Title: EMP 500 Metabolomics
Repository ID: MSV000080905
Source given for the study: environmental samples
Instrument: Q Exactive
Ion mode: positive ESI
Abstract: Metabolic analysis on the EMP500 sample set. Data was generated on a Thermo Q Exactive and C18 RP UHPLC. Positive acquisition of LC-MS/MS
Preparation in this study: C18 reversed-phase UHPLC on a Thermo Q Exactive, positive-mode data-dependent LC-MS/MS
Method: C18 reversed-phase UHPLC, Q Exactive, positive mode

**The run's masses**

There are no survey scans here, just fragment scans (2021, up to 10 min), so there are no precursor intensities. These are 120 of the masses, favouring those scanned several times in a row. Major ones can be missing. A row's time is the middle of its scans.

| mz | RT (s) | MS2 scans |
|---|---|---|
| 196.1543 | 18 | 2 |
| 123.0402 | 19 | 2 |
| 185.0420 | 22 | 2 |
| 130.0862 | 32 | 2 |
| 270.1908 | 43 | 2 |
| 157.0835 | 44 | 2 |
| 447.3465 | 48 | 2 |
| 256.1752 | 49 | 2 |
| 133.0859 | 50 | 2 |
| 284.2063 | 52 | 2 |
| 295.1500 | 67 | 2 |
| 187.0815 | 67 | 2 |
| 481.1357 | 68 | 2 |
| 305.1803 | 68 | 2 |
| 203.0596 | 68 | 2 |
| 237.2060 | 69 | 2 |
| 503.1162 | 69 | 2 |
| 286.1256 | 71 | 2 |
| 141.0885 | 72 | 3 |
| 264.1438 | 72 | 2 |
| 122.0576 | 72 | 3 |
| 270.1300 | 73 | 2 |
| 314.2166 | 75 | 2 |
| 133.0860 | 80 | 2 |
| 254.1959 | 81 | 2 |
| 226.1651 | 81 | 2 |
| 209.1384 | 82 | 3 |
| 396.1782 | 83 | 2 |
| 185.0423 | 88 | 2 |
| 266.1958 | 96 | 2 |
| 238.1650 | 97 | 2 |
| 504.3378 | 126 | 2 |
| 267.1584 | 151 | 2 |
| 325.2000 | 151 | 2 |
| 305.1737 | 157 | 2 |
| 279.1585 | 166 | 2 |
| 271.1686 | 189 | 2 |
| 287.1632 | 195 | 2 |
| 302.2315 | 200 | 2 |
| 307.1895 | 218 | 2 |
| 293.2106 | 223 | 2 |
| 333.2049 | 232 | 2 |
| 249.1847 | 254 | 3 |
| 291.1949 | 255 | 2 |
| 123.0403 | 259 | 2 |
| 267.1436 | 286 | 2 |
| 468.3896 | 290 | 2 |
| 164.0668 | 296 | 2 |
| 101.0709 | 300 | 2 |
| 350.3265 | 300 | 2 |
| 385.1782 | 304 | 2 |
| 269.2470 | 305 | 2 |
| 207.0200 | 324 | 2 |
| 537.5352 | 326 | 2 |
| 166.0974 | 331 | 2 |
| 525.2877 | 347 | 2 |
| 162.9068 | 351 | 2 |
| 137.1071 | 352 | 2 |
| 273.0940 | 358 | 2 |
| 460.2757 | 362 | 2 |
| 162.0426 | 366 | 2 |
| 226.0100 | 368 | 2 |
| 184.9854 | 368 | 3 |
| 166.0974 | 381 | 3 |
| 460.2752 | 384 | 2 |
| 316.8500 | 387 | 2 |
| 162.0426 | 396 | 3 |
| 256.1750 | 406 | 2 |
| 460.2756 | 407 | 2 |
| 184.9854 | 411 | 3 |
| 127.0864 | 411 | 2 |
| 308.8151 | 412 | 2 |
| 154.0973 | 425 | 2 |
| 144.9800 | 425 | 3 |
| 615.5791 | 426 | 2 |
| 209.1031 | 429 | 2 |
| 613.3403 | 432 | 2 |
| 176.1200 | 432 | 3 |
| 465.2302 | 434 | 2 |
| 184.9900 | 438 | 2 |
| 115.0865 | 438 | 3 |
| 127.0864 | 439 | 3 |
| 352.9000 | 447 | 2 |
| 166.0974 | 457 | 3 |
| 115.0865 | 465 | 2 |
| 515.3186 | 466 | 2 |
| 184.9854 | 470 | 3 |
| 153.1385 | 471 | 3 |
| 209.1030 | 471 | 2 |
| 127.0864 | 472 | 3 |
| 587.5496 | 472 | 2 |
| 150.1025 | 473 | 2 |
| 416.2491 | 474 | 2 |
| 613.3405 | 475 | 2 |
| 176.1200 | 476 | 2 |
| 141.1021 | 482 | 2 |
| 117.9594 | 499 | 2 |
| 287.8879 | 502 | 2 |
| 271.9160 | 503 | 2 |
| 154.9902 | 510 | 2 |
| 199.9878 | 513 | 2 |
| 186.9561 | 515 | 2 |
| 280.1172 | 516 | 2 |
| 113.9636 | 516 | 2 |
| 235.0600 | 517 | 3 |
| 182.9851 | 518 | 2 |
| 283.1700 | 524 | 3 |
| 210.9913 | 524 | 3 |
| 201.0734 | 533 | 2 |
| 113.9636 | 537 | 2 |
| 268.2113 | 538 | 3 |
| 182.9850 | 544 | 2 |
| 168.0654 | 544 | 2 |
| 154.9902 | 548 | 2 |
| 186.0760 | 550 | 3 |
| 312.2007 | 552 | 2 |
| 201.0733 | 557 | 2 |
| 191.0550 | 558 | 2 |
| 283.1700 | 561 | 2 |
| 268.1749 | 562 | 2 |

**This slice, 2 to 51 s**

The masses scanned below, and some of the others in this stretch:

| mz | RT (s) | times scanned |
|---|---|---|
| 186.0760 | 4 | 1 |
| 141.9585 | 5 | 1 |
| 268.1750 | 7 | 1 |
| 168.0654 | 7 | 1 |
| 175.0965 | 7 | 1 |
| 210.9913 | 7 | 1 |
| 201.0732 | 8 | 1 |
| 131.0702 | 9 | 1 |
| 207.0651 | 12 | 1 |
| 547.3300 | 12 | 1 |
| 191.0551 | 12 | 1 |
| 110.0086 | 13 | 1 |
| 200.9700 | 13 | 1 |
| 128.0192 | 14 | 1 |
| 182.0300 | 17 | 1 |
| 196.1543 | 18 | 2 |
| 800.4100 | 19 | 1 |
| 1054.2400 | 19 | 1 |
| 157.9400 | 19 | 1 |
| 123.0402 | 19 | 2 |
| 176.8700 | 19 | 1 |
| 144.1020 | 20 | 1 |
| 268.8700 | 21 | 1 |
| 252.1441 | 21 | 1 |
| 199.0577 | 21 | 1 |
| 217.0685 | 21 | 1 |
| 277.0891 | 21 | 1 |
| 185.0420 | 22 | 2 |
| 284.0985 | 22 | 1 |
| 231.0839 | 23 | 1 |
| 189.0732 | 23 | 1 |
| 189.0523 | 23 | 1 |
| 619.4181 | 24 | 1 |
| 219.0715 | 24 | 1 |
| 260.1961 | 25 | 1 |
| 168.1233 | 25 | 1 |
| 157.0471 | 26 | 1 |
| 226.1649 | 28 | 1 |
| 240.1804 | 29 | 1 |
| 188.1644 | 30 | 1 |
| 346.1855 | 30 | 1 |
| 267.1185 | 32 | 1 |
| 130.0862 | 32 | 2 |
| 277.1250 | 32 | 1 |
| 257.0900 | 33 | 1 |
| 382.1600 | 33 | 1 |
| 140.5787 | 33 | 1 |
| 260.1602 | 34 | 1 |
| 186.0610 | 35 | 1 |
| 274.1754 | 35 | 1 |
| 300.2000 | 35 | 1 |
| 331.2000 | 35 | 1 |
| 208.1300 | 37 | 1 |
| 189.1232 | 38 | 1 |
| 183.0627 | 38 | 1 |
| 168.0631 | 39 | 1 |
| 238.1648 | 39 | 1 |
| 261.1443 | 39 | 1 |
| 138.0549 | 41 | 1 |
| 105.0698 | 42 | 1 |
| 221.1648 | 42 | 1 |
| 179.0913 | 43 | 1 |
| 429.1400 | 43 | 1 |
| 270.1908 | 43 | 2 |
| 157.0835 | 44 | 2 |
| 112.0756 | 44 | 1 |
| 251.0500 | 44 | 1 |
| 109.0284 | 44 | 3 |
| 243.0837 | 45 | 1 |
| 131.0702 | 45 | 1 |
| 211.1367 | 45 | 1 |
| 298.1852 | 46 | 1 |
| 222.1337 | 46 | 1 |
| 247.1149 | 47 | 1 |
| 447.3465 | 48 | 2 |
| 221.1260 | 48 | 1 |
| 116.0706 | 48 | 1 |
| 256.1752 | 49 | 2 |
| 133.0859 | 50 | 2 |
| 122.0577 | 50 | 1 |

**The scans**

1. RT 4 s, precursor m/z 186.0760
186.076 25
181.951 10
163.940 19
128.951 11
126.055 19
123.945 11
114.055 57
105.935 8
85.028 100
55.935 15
Ion formula C8H12NO4+; adduct and structure open.
Fragment ions:
m/z 186.076 C8H12NO4+ (precursor)
m/z 126.055 C6H8NO2+ (C2H4O2 lost)
m/z 114.055 C5H8NO2+ (C3H4O2 lost)
m/z 85.028 C4H5O2+

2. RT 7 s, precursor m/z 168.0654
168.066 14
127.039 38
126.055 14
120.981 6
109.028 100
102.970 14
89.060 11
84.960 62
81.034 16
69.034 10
Ion formula C8H10NO3+; adduct and structure open.
Fragment ions:
m/z 168.066 C8H10NO3+ (precursor)
m/z 127.039 C6H7O3+ (C2H3N lost)
m/z 126.055 C6H8NO2+ (C2H2O lost)
m/z 109.028 C6H5O2+ (C2H5NO lost)
m/z 81.034 C5H5O+ (C3H5NO2 lost)
m/z 69.034 C4H5O+ (C4H5NO2 lost)

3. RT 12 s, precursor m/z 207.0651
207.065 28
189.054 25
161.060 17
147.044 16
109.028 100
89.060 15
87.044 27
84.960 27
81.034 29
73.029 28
Ion formula C11H11O4+; adduct and structure open.
Fragment ions:
m/z 207.065 C11H11O4+ (precursor)
m/z 189.054 C11H9O3+ (H2O lost)
m/z 161.060 C10H9O2+ (CH2O2 lost)
m/z 147.044 C9H7O2+ (C2H4O2 lost)
m/z 109.028 C6H5O2+ (C5H6O2 lost)
m/z 87.044 C4H7O2+
m/z 81.034 C5H5O+
m/z 73.029 C3H5O2+

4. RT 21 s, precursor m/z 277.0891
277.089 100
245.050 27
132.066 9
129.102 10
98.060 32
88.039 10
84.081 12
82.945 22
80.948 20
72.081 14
Low-mass fragments fit 132.066 C5H10NO3+, 129.102 C6H13N2O+, 88.039 C3H6NO2+, 84.081 C5H10N+, 72.081 C4H10N+. Often a marker: 84.081 (lysine or pipecolate immonium); isomers are possible.

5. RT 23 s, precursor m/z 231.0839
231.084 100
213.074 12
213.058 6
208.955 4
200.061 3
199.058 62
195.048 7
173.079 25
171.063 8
Ion formula probably C8H16NaO6+.
Fragment ions:
m/z 231.084 C8H16NaO6+ (precursor)
m/z 213.074 C8H14NaO5+ (H2O lost)
m/z 199.058 C7H12NaO5+ (CH4O lost)
m/z 173.079 C6H14NaO4+ (C2H2O2 lost)
m/z 171.063 C6H12NaO4+ (C2H4O2 lost)

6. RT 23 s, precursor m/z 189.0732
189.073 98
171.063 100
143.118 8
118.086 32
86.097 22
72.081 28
Mass differences fit H2O to 171.063.

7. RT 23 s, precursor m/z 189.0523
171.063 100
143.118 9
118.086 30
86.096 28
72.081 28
Low-mass fragments fit 72.081 C4H10N+.

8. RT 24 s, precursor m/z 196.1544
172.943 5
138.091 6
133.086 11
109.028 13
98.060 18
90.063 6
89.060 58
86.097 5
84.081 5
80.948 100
Ion formula C8H22NO4+; adduct and structure open. This scan alone may not settle the call. Much of the strong signal is not assigned to this ion.

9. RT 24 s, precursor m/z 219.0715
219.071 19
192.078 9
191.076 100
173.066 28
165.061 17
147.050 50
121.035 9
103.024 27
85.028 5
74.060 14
Mass differences fit CO to 191.076, CH2O2 to 173.066.

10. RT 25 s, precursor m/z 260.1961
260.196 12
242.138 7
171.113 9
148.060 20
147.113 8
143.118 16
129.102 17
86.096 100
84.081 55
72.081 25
Ion C12H26N3O3+, likely [M+H]+ of C12H25N3O3; structure open.
Fragment ions:
m/z 260.196 C12H26N3O3+ (precursor)
m/z 171.113 C8H15N2O2+ (C4H11NO lost)
m/z 147.113 C6H15N2O2+
m/z 143.118 C7H15N2O+
m/z 129.102 C6H13N2O+
m/z 86.096 C5H12N+
m/z 84.081 C5H10N+
m/z 72.081 C4H10N+
Structure candidates for C12H25N3O3 [M+H]+, most likely first:
17% isoleucyl-lysine, CCC(C)C(N)C(=O)NC(CCCCN)C(=O)O
10% leucyllysine, CC(C)CC(N)C(=O)NC(CCCCN)C(=O)O
4% H-Lys-Leu-OH, CC(C)CC(NC(=O)C(N)CCCCN)C(=O)O
4% Lysyl-Isoleucine, CCC(C)C(NC(=O)C(N)CCCCN)C(=O)O
65% none of these

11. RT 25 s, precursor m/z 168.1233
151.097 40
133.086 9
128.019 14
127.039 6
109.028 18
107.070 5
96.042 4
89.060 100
Likely Triethylene glycol, OCCOCCOCCO (C6H14O4, [M+NH4]+). Likely class: Organooxygen compounds.
Fragment ions:
m/z 151.097 C6H15O4+ (NH3 lost)
m/z 107.070 C4H11O3+ (C2H7NO lost)
m/z 89.060 C4H9O2+
Structure candidates for C6H14O4 [M+NH4]+, most likely first:
78% Triethylene glycol, OCCOCCOCCO
22% none of these

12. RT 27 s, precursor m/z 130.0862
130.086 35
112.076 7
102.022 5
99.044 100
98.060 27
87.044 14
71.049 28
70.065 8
Ion C6H12NO2+, likely [M+H]+ of C6H11NO2; structure open.
Fragment ions:
m/z 130.086 C6H12NO2+ (precursor)
m/z 112.076 C6H10NO+ (H2O lost)
m/z 99.044 C5H7O2+ (CH5N lost)
m/z 98.060 C5H8NO+ (CH4O lost)
m/z 87.044 C4H7O2+ (C2H5N lost)
m/z 71.049 C4H7O+ (C2H5NO lost)
m/z 70.065 C4H8N+ (C2H4O2 lost)

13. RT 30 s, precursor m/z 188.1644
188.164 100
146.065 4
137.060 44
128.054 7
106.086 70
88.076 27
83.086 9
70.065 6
Ion C10H22NO2+, likely [M+H]+ of C10H21NO2; structure open.
Fragment ions:
m/z 188.164 C10H22NO2+ (precursor)
m/z 106.086 C4H12NO2+ (C6H10 lost)
m/z 88.076 C4H10NO+
m/z 83.086 C6H11+
m/z 70.065 C4H8N+
Structure candidates for C10H21NO2 [M+H]+, most likely first:
37% Cyclohexyldiethanolamine, OCCN(CCO)C1CCCCC1
63% none of these

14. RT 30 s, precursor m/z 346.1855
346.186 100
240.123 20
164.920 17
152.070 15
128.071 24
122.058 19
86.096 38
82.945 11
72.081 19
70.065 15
Candidate ion formulas, none certain: C16H28NO7+ 0.36. Low-mass fragments fit 128.071 C6H10NO2+, 86.096 C5H12N+, 72.081 C4H10N+, 70.065 C4H8N+. Often a marker: 86.096 (leucine or isoleucine immonium), 70.065 (proline immonium); isomers are possible.

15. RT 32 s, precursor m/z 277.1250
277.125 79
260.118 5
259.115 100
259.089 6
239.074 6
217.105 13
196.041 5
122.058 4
Ion formula probably C10H22NaO7+.
Fragment ions:
m/z 277.125 C10H22NaO7+ (precursor)
m/z 259.115 C10H20NaO6+ (H2O lost)
m/z 217.105 C8H18NaO5+ (C2H4O2 lost)

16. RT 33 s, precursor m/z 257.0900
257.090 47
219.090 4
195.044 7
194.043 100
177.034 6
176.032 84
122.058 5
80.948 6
Ion formula probably C9H18KN2O4+. This ion alone may not settle the call.

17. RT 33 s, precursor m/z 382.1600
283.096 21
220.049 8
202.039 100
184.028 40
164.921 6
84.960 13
Ion formula C17H24N3O7+; adduct and structure open. This scan alone may not settle the call.

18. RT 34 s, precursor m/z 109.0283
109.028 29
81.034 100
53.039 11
Ion formula C6H5O2+; adduct and structure open.
Fragment ions:
m/z 109.028 C6H5O2+ (precursor)
m/z 81.034 C5H5O+ (CO lost)
m/z 53.039 C4H5+ (C2O2 lost)
Structure candidates, most likely first:
27% 1,4-benzoquinone, O=C1C=CC(=O)C=C1 as [M+H]+
10% 5-Hydroxymethyl-2-furancarboxaldehyde, O=Cc1ccc(CO)o1 as [M+H-H2O]+
6% 1,2-Benzoquinone, O=C1C=CC=CC1=O as [M+H]+
57% none of these

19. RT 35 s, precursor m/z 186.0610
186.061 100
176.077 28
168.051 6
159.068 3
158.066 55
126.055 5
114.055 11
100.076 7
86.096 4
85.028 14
Mass differences fit H2O to 168.051, CO to 158.066.

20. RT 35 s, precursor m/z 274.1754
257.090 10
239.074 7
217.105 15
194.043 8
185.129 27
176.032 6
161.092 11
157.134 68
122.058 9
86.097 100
Ion C12H24N3O4+, likely [M+H]+ of C12H23N3O4; structure open. Likely class: Polypeptides.
Fragment ions:
m/z 185.129 C9H17N2O2+ (C3H7NO2 lost)
m/z 161.092 C6H13N2O3+
m/z 157.134 C8H17N2O+
m/z 86.097 C5H12N+
Structure candidates for C12H23N3O4 [M+H]+, most likely first:
15% Ile-Ala-Ala, CCC(C)C(N)C(=O)NC(C)C(=O)NC(C)C(=O)O
11% Leu-Ala-Ala, CC(C)CC(N)C(=O)NC(C)C(=O)NC(C)C(=O)O
74% none of these

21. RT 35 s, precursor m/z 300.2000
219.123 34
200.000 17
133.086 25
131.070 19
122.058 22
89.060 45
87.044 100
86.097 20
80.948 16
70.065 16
[M+NH4]+ of C12H26O7; best candidate, uncertain: Hexaethylene glycol, OCCOCCOCCOCCOCCOCCO. This scan alone may not settle the call.
Fragment ions:
m/z 219.123 C10H19O5+
m/z 131.070 C6H11O3+
m/z 89.060 C4H9O2+
m/z 87.044 C4H7O2+
Structure candidates for C12H26O7 [M+NH4]+, most likely first:
51% Hexaethylene glycol, OCCOCCOCCOCCOCCOCCO
49% none of these

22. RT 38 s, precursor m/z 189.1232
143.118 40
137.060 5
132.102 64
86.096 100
Ion C8H17N2O3+, likely [M+H]+ of C8H16N2O3; structure open.
Fragment ions:
m/z 143.118 C7H15N2O+ (CH2O2 lost)
m/z 132.102 C6H14NO2+ (C2H3NO lost)
m/z 86.096 C5H12N+
Structure candidates for C8H16N2O3 [M+H]+, most likely first:
15% Gly-Ile, CCC(C)C(NC(=O)CN)C(=O)O
12% Gly-Leu, CC(C)CC(NC(=O)CN)C(=O)O
73% none of these

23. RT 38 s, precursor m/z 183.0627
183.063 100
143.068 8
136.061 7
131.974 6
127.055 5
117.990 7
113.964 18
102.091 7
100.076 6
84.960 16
Ion formula probably C7H12NaO4+. This ion alone may not settle the call.

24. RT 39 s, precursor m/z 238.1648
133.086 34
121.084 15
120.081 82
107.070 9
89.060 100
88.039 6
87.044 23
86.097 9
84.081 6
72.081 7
Ion formula C10H24NO5+; adduct and structure open. This scan alone may not settle the call.
Fragment ions:
m/z 107.070 C4H11O3+
m/z 89.060 C4H9O2+
m/z 87.044 C4H7O2+

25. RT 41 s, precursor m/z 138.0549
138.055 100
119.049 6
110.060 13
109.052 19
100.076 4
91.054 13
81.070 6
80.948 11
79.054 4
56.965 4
Ion formula C7H8NO2+; adduct and structure open.
Fragment ions:
m/z 138.055 C7H8NO2+ (precursor)
m/z 110.060 C6H8NO+ (CO lost)
m/z 109.052 C6H7NO+•
m/z 79.054 C6H7+ (CHNO2 lost)

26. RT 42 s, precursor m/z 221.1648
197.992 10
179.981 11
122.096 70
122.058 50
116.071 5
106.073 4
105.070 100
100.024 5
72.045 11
Ion formula probably C13H21N2O+. This ion alone may not settle the call.
Fragment ions:
m/z 122.096 C8H12N+ (C5H9NO lost)
m/z 105.070 C8H9+
m/z 72.045 C3H6NO+

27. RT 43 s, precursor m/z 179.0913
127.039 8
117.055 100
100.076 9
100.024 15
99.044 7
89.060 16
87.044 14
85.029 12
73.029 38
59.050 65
Ion C7H15O5+, likely [M+H]+ of C7H14O5; structure open.
Fragment ions:
m/z 127.039 C6H7O3+
m/z 117.055 C5H9O3+ (C2H6O2 lost)
m/z 99.044 C5H7O2+
m/z 89.060 C4H9O2+ (C3H6O3 lost)
m/z 87.044 C4H7O2+ (C3H8O3 lost)
m/z 85.029 C4H5O2+
m/z 73.029 C3H5O2+
m/z 59.050 C3H7O+
Structure candidates for C7H14O5 [M+H]+, most likely first:
7% 2-(2-hydroxyethoxy)ethyl 2-methoxyacetate, COCC(=O)OCCOCCO
6% methyl 2-[2-(2-hydroxyethoxy)ethoxy]acetate, COC(=O)COCCOCCO
87% none of these

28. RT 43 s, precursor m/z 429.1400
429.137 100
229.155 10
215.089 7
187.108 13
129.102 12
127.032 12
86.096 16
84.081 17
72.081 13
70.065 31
Low-mass fragments fit 86.096 C5H12N+, 84.081 C5H10N+, 72.081 C4H10N+, 70.065 C4H8N+. Often a marker: 84.081 (lysine or pipecolate immonium), 70.065 (proline immonium); isomers are possible.

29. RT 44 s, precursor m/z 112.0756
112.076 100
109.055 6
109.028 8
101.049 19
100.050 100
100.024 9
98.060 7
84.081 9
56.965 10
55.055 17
Ion formula C6H10NO+; adduct and structure open. Much of the strong signal is not assigned to this ion.

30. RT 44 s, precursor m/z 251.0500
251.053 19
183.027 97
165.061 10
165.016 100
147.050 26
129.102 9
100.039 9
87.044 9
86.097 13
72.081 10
Low-mass fragments fit 100.039 C4H6NO2+.

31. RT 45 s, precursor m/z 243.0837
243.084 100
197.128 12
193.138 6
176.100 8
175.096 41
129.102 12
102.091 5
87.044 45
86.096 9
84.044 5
Low-mass fragments fit 87.044 C4H7O2+, 84.044 C4H6NO+.

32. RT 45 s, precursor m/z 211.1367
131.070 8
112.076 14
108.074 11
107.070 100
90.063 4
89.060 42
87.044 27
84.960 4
Ion C8H20NO5+, likely [M+NH4]+ of C8H16O5; structure open. The selected precursor is its M+1 isotope peak.

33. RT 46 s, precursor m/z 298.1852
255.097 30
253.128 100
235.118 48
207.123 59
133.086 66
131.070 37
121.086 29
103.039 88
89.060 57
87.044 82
Ion C12H28NO7+, likely [M+NH4]+ of C12H24O7; structure open. Likely class: Carboxylic acids and derivatives.
Fragment ions:
m/z 253.128 C10H21O7+ (C2H7N lost)
m/z 235.118 C10H19O6+
m/z 207.123 C9H19O5+ (C3H9NO2 lost)
m/z 131.070 C6H11O3+
m/z 121.086 C5H13O3+
m/z 103.039 C4H7O3+
m/z 89.060 C4H9O2+
m/z 87.044 C4H7O2+
Structure candidates for C12H24O7 [M+NH4]+, most likely first:
48% CCOC(=O)COCCOCCOCCOCCO
52% none of these

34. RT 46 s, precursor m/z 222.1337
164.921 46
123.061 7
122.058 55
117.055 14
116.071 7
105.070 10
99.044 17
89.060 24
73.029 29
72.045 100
Ion formula probably C9H20NO5+.
Fragment ions:
m/z 117.055 C5H9O3+
m/z 116.071 C5H10NO2+
m/z 105.070 C8H9+
m/z 99.044 C5H7O2+
m/z 89.060 C4H9O2+
m/z 73.029 C3H5O2+
m/z 72.045 C3H6NO+
Structure candidates for C9H19NO5 [M+H]+, most likely first:
10% 3-[2-[2-(2-hydroxyethoxy)ethoxy]ethoxy]propanamide, NC(=O)CCOCCOCCOCCO
3% 2-[2-[2-(2-hydroxyethoxy)ethoxy]ethoxy]-N-methylacetamide, CNC(=O)COCCOCCOCCO
87% none of these

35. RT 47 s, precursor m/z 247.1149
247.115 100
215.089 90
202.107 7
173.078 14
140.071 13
Ion formula probably C9H20NaO6+.
Fragment ions:
m/z 247.115 C9H20NaO6+ (precursor)
m/z 215.089 C8H16NaO5+ (CH4O lost)
m/z 173.078 C6H14NaO4+ (C3H6O2 lost)

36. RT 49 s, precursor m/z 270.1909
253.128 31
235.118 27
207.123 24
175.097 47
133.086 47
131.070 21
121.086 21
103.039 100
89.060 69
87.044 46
Ion C11H28NO6+, likely [M+NH4]+ of C11H24O6; structure open. This scan alone may not settle the call.
Fragment ions:
m/z 207.123 C9H19O5+
m/z 175.097 C8H15O4+
m/z 131.070 C6H11O3+
m/z 121.086 C5H13O3+
m/z 103.039 C4H7O3+
m/z 89.060 C4H9O2+
m/z 87.044 C4H7O2+

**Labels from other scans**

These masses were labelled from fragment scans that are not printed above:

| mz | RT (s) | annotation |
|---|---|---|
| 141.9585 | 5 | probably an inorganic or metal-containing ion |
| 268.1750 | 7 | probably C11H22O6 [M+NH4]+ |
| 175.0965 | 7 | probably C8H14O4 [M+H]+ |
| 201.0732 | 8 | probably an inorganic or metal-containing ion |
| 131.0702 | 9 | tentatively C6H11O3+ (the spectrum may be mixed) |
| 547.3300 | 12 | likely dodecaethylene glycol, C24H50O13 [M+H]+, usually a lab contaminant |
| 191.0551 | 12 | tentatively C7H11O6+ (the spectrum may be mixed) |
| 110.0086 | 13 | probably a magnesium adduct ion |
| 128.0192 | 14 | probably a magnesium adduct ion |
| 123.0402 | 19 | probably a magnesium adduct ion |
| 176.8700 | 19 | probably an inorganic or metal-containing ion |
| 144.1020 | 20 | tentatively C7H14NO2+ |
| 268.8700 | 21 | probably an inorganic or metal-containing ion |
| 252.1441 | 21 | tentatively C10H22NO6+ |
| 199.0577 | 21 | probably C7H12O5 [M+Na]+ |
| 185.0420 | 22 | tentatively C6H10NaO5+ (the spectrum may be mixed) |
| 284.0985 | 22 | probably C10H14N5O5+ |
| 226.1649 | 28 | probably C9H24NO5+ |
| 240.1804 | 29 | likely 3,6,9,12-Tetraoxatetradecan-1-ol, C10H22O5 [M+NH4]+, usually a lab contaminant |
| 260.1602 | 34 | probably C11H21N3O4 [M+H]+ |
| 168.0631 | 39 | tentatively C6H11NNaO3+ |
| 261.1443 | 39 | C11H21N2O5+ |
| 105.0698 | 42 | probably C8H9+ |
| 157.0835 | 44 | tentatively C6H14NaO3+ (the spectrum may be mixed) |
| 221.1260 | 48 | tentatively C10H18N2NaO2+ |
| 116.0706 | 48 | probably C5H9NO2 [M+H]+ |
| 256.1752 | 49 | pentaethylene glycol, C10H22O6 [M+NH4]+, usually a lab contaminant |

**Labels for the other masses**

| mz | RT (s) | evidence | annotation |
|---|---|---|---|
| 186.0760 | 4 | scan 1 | C8H12NO4+ |
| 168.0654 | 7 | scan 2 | C8H10NO3+ |
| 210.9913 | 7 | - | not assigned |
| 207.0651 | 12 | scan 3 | C11H11O4+ |
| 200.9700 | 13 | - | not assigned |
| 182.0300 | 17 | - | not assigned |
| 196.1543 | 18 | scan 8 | probably C8H22NO4+ (the spectrum may be mixed) |
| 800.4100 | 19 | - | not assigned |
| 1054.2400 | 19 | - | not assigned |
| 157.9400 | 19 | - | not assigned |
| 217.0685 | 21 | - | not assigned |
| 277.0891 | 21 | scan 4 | not assigned |
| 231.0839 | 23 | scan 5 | tentatively C8H16NaO6+ |
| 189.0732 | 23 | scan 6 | not assigned |
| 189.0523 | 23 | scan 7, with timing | probably [M+K]+ of the molecule that gives 168.1233 (likely Triethylene glycol), usually a lab contaminant |
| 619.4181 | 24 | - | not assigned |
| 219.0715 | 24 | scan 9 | not assigned |
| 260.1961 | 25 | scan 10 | probably C12H25N3O3 [M+H]+ |
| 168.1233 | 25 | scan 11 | likely Triethylene glycol, C6H14O4 [M+NH4]+, usually a lab contaminant |
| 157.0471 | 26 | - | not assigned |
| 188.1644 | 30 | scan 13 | probably C10H21NO2 [M+H]+ |
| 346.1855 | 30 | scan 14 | not assigned |
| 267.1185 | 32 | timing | probably [M+2Na-H]+ of the molecule that gives 240.1804 (likely 3,6,9,12-Tetraoxatetradecan-1-ol), usually a lab contaminant |
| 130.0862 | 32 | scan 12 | probably C6H11NO2 [M+H]+ |
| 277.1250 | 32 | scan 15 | tentatively C10H22NaO7+ |
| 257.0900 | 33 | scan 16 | tentatively C9H18KN2O4+ |
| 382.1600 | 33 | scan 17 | probably C17H24N3O7+ |
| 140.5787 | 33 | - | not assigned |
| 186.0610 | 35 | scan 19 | not assigned |
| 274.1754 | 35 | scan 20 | probably C12H23N3O4 [M+H]+ |
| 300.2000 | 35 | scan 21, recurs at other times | tentatively Hexaethylene glycol, C12H26O7 [M+NH4]+, usually a lab contaminant (perhaps background, or a peak's tail) |
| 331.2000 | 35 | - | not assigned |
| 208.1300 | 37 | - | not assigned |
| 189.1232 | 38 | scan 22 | probably C8H16N2O3 [M+H]+ |
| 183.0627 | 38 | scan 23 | tentatively C7H12NaO4+ |
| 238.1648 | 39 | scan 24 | probably C10H24NO5+ |
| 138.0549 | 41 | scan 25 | C7H8NO2+ |
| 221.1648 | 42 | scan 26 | tentatively C13H21N2O+ |
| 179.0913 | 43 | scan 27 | probably C7H14O5 [M+H]+ |
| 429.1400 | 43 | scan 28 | not assigned |
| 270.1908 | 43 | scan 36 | probably C11H24O6 [M+NH4]+ |
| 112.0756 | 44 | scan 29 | probably C6H10NO+ (the spectrum may be mixed) |
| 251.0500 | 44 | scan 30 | not assigned |
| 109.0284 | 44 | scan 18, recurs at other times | C6H5O2+ (perhaps background, or a peak's tail) |
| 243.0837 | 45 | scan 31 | not assigned |
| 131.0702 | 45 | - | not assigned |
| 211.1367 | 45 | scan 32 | perhaps an isotope peak of C8H20NO5+ |
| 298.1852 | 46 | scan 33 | probably C12H24O7 [M+NH4]+ |
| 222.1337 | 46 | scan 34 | tentatively C9H20NO5+ |
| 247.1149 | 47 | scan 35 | tentatively C9H20NaO6+ |
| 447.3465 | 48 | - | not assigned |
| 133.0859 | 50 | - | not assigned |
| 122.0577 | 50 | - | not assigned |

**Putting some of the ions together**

- At 25 s, 2 masses probably come from one molecule, likely Triethylene glycol (C6H14O4), usually a lab contaminant: 168.1233 [M+NH4]+ and 189.0523 [M+K]+.
- At 29 s, 2 masses probably come from one molecule, likely 3,6,9,12-Tetraoxatetradecan-1-ol (C10H22O5), usually a lab contaminant: 240.1804 [M+NH4]+ and 267.1185 [M+2Na-H]+.